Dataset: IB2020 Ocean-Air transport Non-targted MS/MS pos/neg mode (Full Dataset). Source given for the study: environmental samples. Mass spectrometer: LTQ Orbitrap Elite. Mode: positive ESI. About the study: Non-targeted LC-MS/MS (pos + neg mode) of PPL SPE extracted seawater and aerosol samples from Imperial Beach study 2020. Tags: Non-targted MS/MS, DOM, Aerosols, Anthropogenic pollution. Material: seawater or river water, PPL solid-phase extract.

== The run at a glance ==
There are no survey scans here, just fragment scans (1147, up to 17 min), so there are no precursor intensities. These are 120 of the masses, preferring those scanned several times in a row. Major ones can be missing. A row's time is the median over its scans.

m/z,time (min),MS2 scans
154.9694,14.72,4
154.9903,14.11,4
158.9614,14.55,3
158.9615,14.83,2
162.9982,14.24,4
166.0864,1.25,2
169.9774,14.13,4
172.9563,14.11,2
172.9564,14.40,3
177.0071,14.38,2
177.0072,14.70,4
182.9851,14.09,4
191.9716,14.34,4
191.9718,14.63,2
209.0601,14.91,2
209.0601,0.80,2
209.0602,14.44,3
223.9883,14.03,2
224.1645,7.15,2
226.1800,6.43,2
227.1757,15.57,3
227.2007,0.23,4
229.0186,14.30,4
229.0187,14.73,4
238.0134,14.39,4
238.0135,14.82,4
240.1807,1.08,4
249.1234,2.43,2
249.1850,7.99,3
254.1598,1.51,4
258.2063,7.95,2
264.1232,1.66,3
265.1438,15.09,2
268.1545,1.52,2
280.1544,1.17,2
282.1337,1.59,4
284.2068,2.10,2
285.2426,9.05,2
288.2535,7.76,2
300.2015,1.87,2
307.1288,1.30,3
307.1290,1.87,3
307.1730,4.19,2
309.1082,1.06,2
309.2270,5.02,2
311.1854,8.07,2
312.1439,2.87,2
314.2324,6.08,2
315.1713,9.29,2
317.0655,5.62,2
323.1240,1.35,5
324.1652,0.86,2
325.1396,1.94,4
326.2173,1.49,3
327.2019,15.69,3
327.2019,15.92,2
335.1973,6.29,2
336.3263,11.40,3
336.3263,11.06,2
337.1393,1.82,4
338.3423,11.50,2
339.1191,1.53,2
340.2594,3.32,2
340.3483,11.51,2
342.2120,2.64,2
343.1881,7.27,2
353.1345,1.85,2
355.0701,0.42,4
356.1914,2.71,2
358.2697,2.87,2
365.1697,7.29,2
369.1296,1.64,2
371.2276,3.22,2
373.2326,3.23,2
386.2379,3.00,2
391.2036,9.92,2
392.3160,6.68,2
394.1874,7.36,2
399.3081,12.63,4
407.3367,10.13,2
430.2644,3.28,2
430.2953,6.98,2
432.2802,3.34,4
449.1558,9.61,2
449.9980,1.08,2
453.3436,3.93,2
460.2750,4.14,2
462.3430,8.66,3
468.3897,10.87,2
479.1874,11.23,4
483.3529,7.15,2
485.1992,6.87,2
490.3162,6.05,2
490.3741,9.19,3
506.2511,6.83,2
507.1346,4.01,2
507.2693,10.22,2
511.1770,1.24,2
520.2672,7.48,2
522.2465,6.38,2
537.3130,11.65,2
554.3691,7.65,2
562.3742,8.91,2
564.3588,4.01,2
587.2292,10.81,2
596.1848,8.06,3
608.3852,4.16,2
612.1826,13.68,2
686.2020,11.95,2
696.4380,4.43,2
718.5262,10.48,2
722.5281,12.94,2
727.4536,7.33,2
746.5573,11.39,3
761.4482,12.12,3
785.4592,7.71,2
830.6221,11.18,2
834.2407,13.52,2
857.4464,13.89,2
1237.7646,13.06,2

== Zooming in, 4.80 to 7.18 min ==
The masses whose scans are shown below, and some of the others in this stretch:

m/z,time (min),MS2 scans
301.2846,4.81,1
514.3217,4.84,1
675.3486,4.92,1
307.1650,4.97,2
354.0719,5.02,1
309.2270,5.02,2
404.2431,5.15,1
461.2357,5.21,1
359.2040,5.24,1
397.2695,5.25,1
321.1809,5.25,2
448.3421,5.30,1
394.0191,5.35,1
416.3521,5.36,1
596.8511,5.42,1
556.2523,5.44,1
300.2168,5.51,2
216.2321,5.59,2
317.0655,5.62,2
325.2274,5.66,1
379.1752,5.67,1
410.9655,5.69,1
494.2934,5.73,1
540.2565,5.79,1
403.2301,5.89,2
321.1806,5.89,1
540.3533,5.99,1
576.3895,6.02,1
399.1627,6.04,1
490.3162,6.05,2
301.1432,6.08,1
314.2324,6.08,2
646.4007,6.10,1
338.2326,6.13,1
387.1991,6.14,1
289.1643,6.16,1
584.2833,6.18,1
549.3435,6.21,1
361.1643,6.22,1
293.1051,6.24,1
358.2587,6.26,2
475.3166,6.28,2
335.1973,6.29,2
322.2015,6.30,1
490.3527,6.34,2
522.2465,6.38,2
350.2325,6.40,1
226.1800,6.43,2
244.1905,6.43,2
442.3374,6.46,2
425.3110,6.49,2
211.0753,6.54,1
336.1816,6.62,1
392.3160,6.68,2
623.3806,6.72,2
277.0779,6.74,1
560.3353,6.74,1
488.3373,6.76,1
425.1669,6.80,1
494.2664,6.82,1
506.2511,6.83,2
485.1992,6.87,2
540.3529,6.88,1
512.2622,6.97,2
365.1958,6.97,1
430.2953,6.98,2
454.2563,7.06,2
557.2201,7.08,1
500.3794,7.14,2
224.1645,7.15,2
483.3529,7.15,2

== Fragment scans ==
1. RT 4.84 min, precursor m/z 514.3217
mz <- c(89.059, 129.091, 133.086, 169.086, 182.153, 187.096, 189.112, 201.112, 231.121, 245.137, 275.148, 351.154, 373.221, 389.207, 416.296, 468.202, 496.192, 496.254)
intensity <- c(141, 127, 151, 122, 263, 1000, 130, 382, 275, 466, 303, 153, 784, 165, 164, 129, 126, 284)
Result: Ion formula probably C23H48NO11+. A better scan would help confirm this. Confidence 0.86.
Peak formulas, by exact mass: 275.148: C13H23O6+; 245.137: C12H21O5+; 231.121: C11H19O5+; 201.112: C10H17O4+; 189.112: C9H17O4+; 187.096: C9H15O4+; 182.153: C11H20NO+; 169.086: C9H13O3+; 133.086: C6H13O3+; 129.091: C7H13O2+; 89.059: C4H9O2+

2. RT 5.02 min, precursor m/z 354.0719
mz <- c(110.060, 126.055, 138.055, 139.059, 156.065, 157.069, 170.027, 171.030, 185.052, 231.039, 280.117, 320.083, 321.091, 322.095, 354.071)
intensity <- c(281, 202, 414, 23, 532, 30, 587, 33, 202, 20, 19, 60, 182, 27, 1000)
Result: Formula C15H13F2N3O3S, ion [M+H]+. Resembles 4'-O-Demethyl pantoprazole sulfide (COc1c(CSc2nc3ccc(OC(F)F)cc3[nH]2)[nH]ccc1=O) but not peak for peak; possibly an isomer.
Peak formulas, by exact mass: 354.071: C15H14F2N3O3S+ (precursor); 321.091: C15H13F2N3O3+•; 320.083: C15H12F2N3O3+ (H2S lost); 231.039: C9H9F2N2OS+; 185.052: C8H7F2N2O+; 126.055: C6H8NO2+; 110.060: C6H8NO+

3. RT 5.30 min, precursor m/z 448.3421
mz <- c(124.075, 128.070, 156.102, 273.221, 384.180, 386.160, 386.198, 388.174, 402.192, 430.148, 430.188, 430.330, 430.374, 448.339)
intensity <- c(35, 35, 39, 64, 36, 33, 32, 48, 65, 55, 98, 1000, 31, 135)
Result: Ion formula C27H46NO4+; adduct and structure open. Confidence 0.99. Likely class: Steroids and steroid derivatives.
Peak formulas, by exact mass: 448.339: C27H46NO4+ (precursor); 430.330: C27H44NO3+ (H2O lost); 273.221: C19H29O+

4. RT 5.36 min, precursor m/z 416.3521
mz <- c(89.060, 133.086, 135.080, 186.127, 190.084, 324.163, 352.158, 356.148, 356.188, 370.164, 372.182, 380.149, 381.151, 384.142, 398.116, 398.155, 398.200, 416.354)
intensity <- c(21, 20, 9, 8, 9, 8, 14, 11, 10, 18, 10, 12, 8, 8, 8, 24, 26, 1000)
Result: By mass alone: 135.080 C9H11O+, 133.086 C6H13O3+, 89.060 C4H9O2+. No formula scored well. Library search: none.

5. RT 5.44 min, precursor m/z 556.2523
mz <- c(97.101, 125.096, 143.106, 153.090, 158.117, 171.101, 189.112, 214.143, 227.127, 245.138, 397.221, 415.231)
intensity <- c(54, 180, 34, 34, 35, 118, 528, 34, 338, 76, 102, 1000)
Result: Ion formula C23H43NO12P+; adduct and structure open. Confidence 0.99. Likely class: Glycerophospholipids.
Peak formulas, by exact mass: 415.231: C21H35O8+; 397.221: C21H33O7+; 245.138: C12H21O5+; 227.127: C12H19O4+; 189.112: C9H17O4+; 171.101: C9H15O3+; 125.096: C8H13O+; 97.101: C7H13+

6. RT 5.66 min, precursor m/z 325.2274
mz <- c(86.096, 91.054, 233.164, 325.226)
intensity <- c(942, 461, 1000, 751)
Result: Ion formula C21H29N2O+; adduct and structure open. Confidence 1.00. Likely class: Carboxylic acids and derivatives.
Peak formulas, by exact mass: 325.226: C21H29N2O+ (precursor); 233.164: C14H21N2O+ (C7H8 lost); 91.054: C7H7+; 86.096: C5H12N+

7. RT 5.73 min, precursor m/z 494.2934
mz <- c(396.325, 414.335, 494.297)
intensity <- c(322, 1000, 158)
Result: Ion formula C27H44NO5S+; adduct and structure open. Confidence 0.95.
Peak formulas, by exact mass: 494.297: C27H44NO5S+ (precursor); 414.335: C27H44NO2+ (SO3 lost); 396.325: C27H42NO+ (H2O4S lost)

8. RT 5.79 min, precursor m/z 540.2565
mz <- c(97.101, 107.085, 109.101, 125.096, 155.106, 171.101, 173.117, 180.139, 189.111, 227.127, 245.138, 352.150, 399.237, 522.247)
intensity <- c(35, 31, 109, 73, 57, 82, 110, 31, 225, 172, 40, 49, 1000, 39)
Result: Mass differences fit C2H8NO4P to 399.237. By mass alone: 173.117 C9H17O3+, 171.101 C9H15O3+, 155.106 C9H15O2+, 125.096 C8H13O+, 109.101 C8H13+. Ranked ion formulas (unconfirmed): C28H39NNaO8+, score 0.48. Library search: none.

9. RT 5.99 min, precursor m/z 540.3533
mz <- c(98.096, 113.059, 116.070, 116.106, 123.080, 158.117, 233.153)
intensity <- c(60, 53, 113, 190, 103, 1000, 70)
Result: Ion formula C29H50NO8+; adduct and structure open. Confidence 1.00. Likely class: Organooxygen compounds.
Peak formulas, by exact mass: 233.153: C15H21O2+; 158.117: C8H16NO2+; 123.080: C8H11O+; 116.106: C6H14NO+; 116.070: C5H10NO2+; 113.059: C6H9O2+; 98.096: C6H12N+

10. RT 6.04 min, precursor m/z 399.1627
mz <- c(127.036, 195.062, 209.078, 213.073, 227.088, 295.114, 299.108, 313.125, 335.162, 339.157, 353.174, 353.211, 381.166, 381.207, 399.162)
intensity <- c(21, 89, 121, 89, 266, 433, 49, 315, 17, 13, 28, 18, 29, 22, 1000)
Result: C17H28NaO9+; most likely C17H28O9 as [M+Na]+. No structure assigned. Confidence 0.97. Likely class: Carboxylic acids and derivatives.
Candidates for C17H28O9 [M+Na]+, with the chance of each: COC(=O)CC(C)OC(=O)CC(C)OC(=O)CC(C)OC(=O)CC(C)O (in silico) (0.20); something else (0.80)
Peak formulas, by exact mass: 399.162: C17H28NaO9+ (precursor); 313.125: C13H22NaO7+ (C4H6O2 lost); 299.108: C12H20NaO7+; 295.114: C13H20NaO6+; 227.088: C9H16NaO5+; 213.073: C8H14NaO5+; 209.078: C9H14NaO4+; 195.062: C8H12NaO4+; 127.036: C4H8NaO3+

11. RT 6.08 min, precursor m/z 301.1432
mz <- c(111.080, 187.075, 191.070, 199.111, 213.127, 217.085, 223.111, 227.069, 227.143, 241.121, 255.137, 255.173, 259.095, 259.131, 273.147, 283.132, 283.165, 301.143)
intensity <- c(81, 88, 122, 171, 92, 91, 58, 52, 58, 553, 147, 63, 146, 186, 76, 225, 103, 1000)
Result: Ion formula C18H21O4+; adduct and structure open. Confidence 0.99.
Peak formulas, by exact mass: 301.143: C18H21O4+ (precursor); 283.132: C18H19O3+ (H2O lost); 273.147: C17H21O3+ (CO lost); 259.131: C16H19O3+ (C2H2O lost); 259.095: C15H15O4+ (C3H6 lost); 255.137: C17H19O2+ (CH2O2 lost); 241.121: C16H17O2+ (C2H4O2 lost); 227.143: C16H19O+ (C2H2O3 lost); 227.069: C14H11O3+ (C4H10O lost); 223.111: C16H15O+ (C2H6O3 lost); 217.085: C13H13O3+ (C5H8O lost); 213.127: C15H17O+ (C3H4O3 lost); 199.111: C14H15O+; 191.070: C11H11O3+; 187.075: C12H11O2+; 111.080: C7H11O+

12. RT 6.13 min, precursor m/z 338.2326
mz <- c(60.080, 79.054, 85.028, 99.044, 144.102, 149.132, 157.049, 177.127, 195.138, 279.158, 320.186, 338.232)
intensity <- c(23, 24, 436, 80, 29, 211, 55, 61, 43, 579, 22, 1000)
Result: acylcarnitine; CAR 12:3; C19H31NO4; [M+H]+.
Peak formulas, by exact mass: 338.232: C19H32NO4+ (precursor); 279.158: C16H23O4+ (C3H9N lost); 195.138: C12H19O2+; 177.127: C12H17O+; 157.049: C7H9O4+; 149.132: C11H17+; 144.102: C7H14NO2+; 99.044: C5H7O2+; 85.028: C4H5O2+; 79.054: C6H7+

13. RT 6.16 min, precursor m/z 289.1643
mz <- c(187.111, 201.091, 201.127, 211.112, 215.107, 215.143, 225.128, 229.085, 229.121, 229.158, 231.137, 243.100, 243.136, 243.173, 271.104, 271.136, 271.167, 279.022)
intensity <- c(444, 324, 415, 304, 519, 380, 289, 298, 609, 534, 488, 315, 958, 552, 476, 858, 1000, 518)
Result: Ion formula probably C14H25O6+. Another ion of the same compound would help confirm this.

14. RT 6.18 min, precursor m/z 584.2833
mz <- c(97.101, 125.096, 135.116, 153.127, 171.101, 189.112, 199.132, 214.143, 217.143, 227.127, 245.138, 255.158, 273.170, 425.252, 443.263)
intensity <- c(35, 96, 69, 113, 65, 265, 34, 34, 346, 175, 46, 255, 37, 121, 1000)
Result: Ion formula C25H47NO12P+; adduct and structure open. Confidence 0.99. Likely class: Glycerophospholipids.
Peak formulas, by exact mass: 443.263: C23H39O8+; 425.252: C23H37O7+; 255.158: C14H23O4+; 245.138: C12H21O5+; 227.127: C12H19O4+; 217.143: C11H21O4+; 189.112: C9H17O4+; 171.101: C9H15O3+; 153.127: C10H17O+; 135.116: C10H15+; 125.096: C8H13O+

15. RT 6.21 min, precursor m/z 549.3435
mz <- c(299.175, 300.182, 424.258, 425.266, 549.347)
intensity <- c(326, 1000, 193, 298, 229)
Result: Ranked ion formulas (unconfirmed): C32H45N4O4+, score 0.17. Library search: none.

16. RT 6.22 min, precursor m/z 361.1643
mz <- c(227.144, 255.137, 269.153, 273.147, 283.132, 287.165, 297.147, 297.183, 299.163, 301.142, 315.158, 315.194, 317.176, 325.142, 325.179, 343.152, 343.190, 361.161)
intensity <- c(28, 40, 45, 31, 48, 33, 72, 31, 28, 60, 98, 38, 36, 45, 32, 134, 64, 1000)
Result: C20H25O6+; most likely C20H24O6 as [M+H]+. No structure assigned. Confidence 0.83.
Peak formulas, by exact mass: 361.161: C20H25O6+ (precursor); 343.152: C20H23O5+ (H2O lost); 325.142: C20H21O4+ (2 H2O lost); 315.158: C19H23O4+ (CH2O2 lost); 301.142: C18H21O4+ (C2H4O2 lost); 299.163: C19H23O3+ (CH2O3 lost); 297.147: C19H21O3+ (CH2O2 + H2O lost); 283.132: C18H19O3+ (C2H6O3 lost); 273.147: C17H21O3+ (C3H4O3 lost); 269.153: C18H21O2+ (C2H4O4 lost); 255.137: C17H19O2+

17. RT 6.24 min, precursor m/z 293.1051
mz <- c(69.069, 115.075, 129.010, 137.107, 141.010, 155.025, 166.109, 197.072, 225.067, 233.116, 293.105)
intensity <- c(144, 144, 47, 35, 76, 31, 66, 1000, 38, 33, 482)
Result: [M+H]+ of Climbazole (C15H17ClN2O2); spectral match. c1(Cl)ccc(OC(C(=O)C(C)(C)C)n2ccnc2)cc1. Compound class: Phenol ethers.
Peak formulas, by exact mass: 293.105: C15H18ClN2O2+ (precursor); 225.067: C12H14ClO2+ from *C(Oc1ccc(Cl)cc1)C(=O)C(C)(C)C; 197.072: C11H14ClO+ (C4H4N2O lost); 155.025: C8H8ClO+; 141.010: C7H6ClO+; 137.107: C8H13N2+; 129.010: C6H6ClO+ from *Oc1ccc(Cl)cc1; 115.075: C6H11O2+; 69.069: C5H9+

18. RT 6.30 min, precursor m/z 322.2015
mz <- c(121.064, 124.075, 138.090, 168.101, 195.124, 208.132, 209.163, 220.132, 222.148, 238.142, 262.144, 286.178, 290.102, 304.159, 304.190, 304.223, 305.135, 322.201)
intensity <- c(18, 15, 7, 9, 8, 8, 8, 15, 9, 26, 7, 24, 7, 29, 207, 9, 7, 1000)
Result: Ion formula C18H28NO4+; adduct and structure open. Confidence 1.00.
Peak formulas, by exact mass: 322.201: C18H28NO4+ (precursor); 304.190: C18H26NO3+ (H2O lost); 286.178: C18H24NO2+ (2 H2O lost); 238.142: C13H20NO3+ (C5H8O lost); 222.148: C13H20NO2+; 220.132: C13H18NO2+; 168.101: C9H14NO2+; 124.075: C7H10NO+; 121.064: C8H9O+

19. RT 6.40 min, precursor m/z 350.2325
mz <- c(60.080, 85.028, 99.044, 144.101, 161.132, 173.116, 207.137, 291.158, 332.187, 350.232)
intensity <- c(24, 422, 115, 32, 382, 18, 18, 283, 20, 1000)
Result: Ion formula C20H32NO4+; adduct and structure open. Confidence 1.00. Likely class: Fatty Acyls.
Peak formulas, by exact mass: 350.232: C20H32NO4+ (precursor); 291.158: C17H23O4+ (C3H9N lost); 207.137: C13H19O2+; 173.116: C9H17O3+; 161.132: C12H17+; 144.101: C7H14NO2+; 99.044: C5H7O2+; 85.028: C4H5O2+; 60.080: C3H10N+

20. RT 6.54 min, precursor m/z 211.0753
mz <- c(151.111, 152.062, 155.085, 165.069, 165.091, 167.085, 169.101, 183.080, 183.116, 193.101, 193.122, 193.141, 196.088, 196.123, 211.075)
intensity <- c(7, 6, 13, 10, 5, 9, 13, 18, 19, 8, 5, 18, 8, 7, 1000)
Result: Ion formula C14H11O2+; adduct and structure open.

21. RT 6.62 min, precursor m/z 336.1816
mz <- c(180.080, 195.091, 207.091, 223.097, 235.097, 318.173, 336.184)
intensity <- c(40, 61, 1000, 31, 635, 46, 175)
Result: [M+H]+ of C19H21N5O, probably N-[[4-[2-(2H-tetrazol-5-yl)phenyl]phenyl]methyl]pentanamide, CCCCC(=O)NCc1ccc(-c2ccccc2-c2nn[nH]n2)cc1. Confidence 0.73. Likely class: Benzene and substituted derivatives.
Candidates for C19H21N5O [M+H]+, with the chance of each: N-[[4-[2-(2H-tetrazol-5-yl)phenyl]phenyl]methyl]pentanamide, CCCCC(=O)NCc1ccc(-c2ccccc2-c2nn[nH]n2)cc1 (0.73); something else (0.27)
Peak formulas, by exact mass: 336.184: C19H22N5O+ (precursor); 235.097: C14H11N4+ from *Cc1ccc(-c2ccccc2-c2nn[nH]n2)cc1; 207.091: C14H11N2+; 195.091: C13H11N2+

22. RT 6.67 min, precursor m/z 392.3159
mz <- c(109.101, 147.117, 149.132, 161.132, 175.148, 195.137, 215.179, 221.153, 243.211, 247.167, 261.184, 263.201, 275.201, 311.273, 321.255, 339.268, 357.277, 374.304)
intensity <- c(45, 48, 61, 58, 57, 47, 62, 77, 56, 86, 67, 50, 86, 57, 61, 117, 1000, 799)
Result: C24H42NO3+; most likely C24H41NO3 as [M+H]+. No structure assigned. Confidence 0.75. Likely class: Steroids and steroid derivatives.
Candidates for C24H41NO3 [M+H]+, with the chance of each: CC(CCC(=O)O)C1CCC2C3C(O)CC4CC(N)CCC4(C)C3CCC12C (0.11); CC(CCC(=O)O)C1CCC2C3CCC4CC(N)CCC4(C)C3CC(O)C12C (0.08); something else (0.81)
Peak formulas, by exact mass: 374.304: C24H40NO2+ (H2O lost); 357.277: C24H37O2+ (H2O + NH3 lost); 339.268: C24H35O+ (2 H2O + NH3 lost); 321.255: C24H33+; 311.273: C23H35+; 263.201: C17H27O2+; 261.184: C17H25O2+; 247.167: C16H23O2+; 221.153: C14H21O2+; 215.179: C16H23+; 195.137: C12H19O2+; 175.148: C13H19+; 161.132: C12H17+; 149.132: C11H17+; 147.117: C11H15+; 109.101: C8H13+

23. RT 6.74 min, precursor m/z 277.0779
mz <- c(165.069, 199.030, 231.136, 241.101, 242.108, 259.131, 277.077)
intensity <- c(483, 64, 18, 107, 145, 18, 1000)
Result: Ion formula C19H14Cl+; adduct and structure open. Confidence 0.99. Likely class: Triphenyl compounds.
Peak formulas, by exact mass: 277.077: C19H14Cl+ (precursor); 242.108: C19H14+•; 241.101: C19H13+ (HCl lost); 199.030: C13H8Cl+ (C6H6 lost); 165.069: C13H9+

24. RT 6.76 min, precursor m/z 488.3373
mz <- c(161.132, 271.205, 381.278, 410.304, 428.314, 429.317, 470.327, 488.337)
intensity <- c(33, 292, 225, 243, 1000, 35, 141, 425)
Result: Ion formula C29H46NO5+; adduct and structure open. Confidence 1.00. Likely class: Steroids and steroid derivatives.
Peak formulas, by exact mass: 488.337: C29H46NO5+ (precursor); 428.314: C27H42NO3+ (C2H4O2 lost); 410.304: C27H40NO2+ (C2H6O3 lost); 381.278: C26H37O2+; 271.205: C19H27O+

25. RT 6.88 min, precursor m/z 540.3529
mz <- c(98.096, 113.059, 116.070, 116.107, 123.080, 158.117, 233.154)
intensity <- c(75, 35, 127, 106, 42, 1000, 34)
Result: Ion formula C29H50NO8+; adduct and structure open. Confidence 1.00. Likely class: Organooxygen compounds.
Peak formulas, by exact mass: 158.117: C8H16NO2+; 123.080: C8H11O+; 116.107: C6H14NO+; 116.070: C5H10NO2+; 98.096: C6H12N+

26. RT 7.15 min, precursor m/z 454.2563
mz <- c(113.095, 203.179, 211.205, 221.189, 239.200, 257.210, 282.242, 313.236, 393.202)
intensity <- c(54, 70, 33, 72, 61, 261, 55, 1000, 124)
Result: Ion formula C20H41NO8P+; adduct and structure open. Confidence 1.00. Likely class: Glycerophospholipids.
Peak formulas, by exact mass: 393.202: C18H34O7P+ (C2H7NO lost); 313.236: C18H33O4+; 282.242: C17H32NO2+; 257.210: C15H29O3+; 239.200: C15H27O2+; 221.189: C15H25O+; 203.179: C15H23+; 113.095: C7H13O+

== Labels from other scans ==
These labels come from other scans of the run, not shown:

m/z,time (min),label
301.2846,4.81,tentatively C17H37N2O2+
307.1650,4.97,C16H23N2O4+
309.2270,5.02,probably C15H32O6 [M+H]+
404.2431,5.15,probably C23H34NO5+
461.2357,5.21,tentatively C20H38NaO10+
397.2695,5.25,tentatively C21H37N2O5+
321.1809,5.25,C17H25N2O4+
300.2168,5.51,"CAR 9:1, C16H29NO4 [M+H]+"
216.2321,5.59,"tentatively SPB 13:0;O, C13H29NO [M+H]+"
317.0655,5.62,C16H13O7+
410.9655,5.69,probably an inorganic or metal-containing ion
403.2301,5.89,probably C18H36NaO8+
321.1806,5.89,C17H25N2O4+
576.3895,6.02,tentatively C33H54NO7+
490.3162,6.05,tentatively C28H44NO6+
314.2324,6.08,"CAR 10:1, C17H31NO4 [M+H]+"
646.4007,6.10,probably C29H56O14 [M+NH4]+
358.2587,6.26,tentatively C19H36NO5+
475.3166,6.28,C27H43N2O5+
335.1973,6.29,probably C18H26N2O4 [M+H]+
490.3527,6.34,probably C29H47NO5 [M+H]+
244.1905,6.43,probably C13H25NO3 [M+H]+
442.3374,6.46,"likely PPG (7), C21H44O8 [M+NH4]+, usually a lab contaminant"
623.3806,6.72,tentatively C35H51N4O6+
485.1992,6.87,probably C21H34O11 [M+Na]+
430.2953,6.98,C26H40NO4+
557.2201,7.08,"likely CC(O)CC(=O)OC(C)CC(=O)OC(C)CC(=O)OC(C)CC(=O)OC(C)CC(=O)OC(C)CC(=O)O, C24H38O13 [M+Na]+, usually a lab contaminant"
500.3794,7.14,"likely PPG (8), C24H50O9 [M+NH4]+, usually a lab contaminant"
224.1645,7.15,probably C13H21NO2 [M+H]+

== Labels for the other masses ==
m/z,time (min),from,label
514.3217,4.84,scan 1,tentatively C23H48NO11+
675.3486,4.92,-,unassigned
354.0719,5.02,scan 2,"tentatively 4'-O-Demethyl pantoprazole sulfide or an isomer, C15H13F2N3O3S [M+H]+"
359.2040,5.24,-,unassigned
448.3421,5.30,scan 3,C27H46NO4+
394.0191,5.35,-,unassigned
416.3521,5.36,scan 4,unassigned
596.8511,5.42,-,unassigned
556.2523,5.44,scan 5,C23H43NO12P+
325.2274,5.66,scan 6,C21H29N2O+
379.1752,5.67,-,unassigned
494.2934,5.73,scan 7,C27H44NO5S+
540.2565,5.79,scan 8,unassigned
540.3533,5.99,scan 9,C29H50NO8+
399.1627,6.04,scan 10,probably C17H28O9 [M+Na]+
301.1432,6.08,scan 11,C18H21O4+
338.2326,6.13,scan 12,"CAR 12:3, C19H31NO4 [M+H]+"
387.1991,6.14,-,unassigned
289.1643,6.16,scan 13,tentatively C14H25O6+
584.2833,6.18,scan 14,C25H47NO12P+
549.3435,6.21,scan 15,unassigned
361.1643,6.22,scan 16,probably C20H24O6 [M+H]+
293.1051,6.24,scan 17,"putatively Climbazole, C15H17ClN2O2 [M+H]+"
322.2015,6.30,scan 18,C18H28NO4+
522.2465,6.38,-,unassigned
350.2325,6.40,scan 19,C20H32NO4+
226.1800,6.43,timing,probably [M+H-H2O]+ of the molecule that gives 244.1905 (C13H25NO3)
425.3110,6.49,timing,"probably [M+H]+ of the molecule that gives 442.3374 (likely PPG (7)), usually a lab contaminant"
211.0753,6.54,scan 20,probably C14H11O2+
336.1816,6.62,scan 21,"likely N-[[4-[2-(2H-tetrazol-5-yl)phenyl]phenyl]methyl]pentanamide, C19H21N5O [M+H]+"
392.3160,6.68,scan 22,probably C24H41NO3 [M+H]+
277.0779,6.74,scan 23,C19H14Cl+
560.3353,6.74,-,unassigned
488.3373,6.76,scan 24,C29H46NO5+
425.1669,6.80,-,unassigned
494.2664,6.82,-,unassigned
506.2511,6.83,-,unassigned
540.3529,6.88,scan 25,C29H50NO8+
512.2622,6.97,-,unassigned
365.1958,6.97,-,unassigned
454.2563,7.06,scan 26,C20H41NO8P+
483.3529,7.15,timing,"probably [M+H]+ of the molecule that gives 500.3794 (likely PPG (8)), usually a lab contaminant"

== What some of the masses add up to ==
- At 6.43 min, 2 masses probably come from one molecule, C13H25NO3: 244.1905 [M+H]+ and 226.1800 [M+H-H2O]+.
- At 6.46 min, 2 masses probably come from one molecule, likely PPG (7) (C21H44O8), usually a lab contaminant: 442.3374 [M+NH4]+ and 425.3110 [M+H]+.
- At 7.14 min, 2 masses probably come from one molecule, likely PPG (8) (C24H50O9), usually a lab contaminant: 500.3794 [M+NH4]+ and 483.3529 [M+H]+.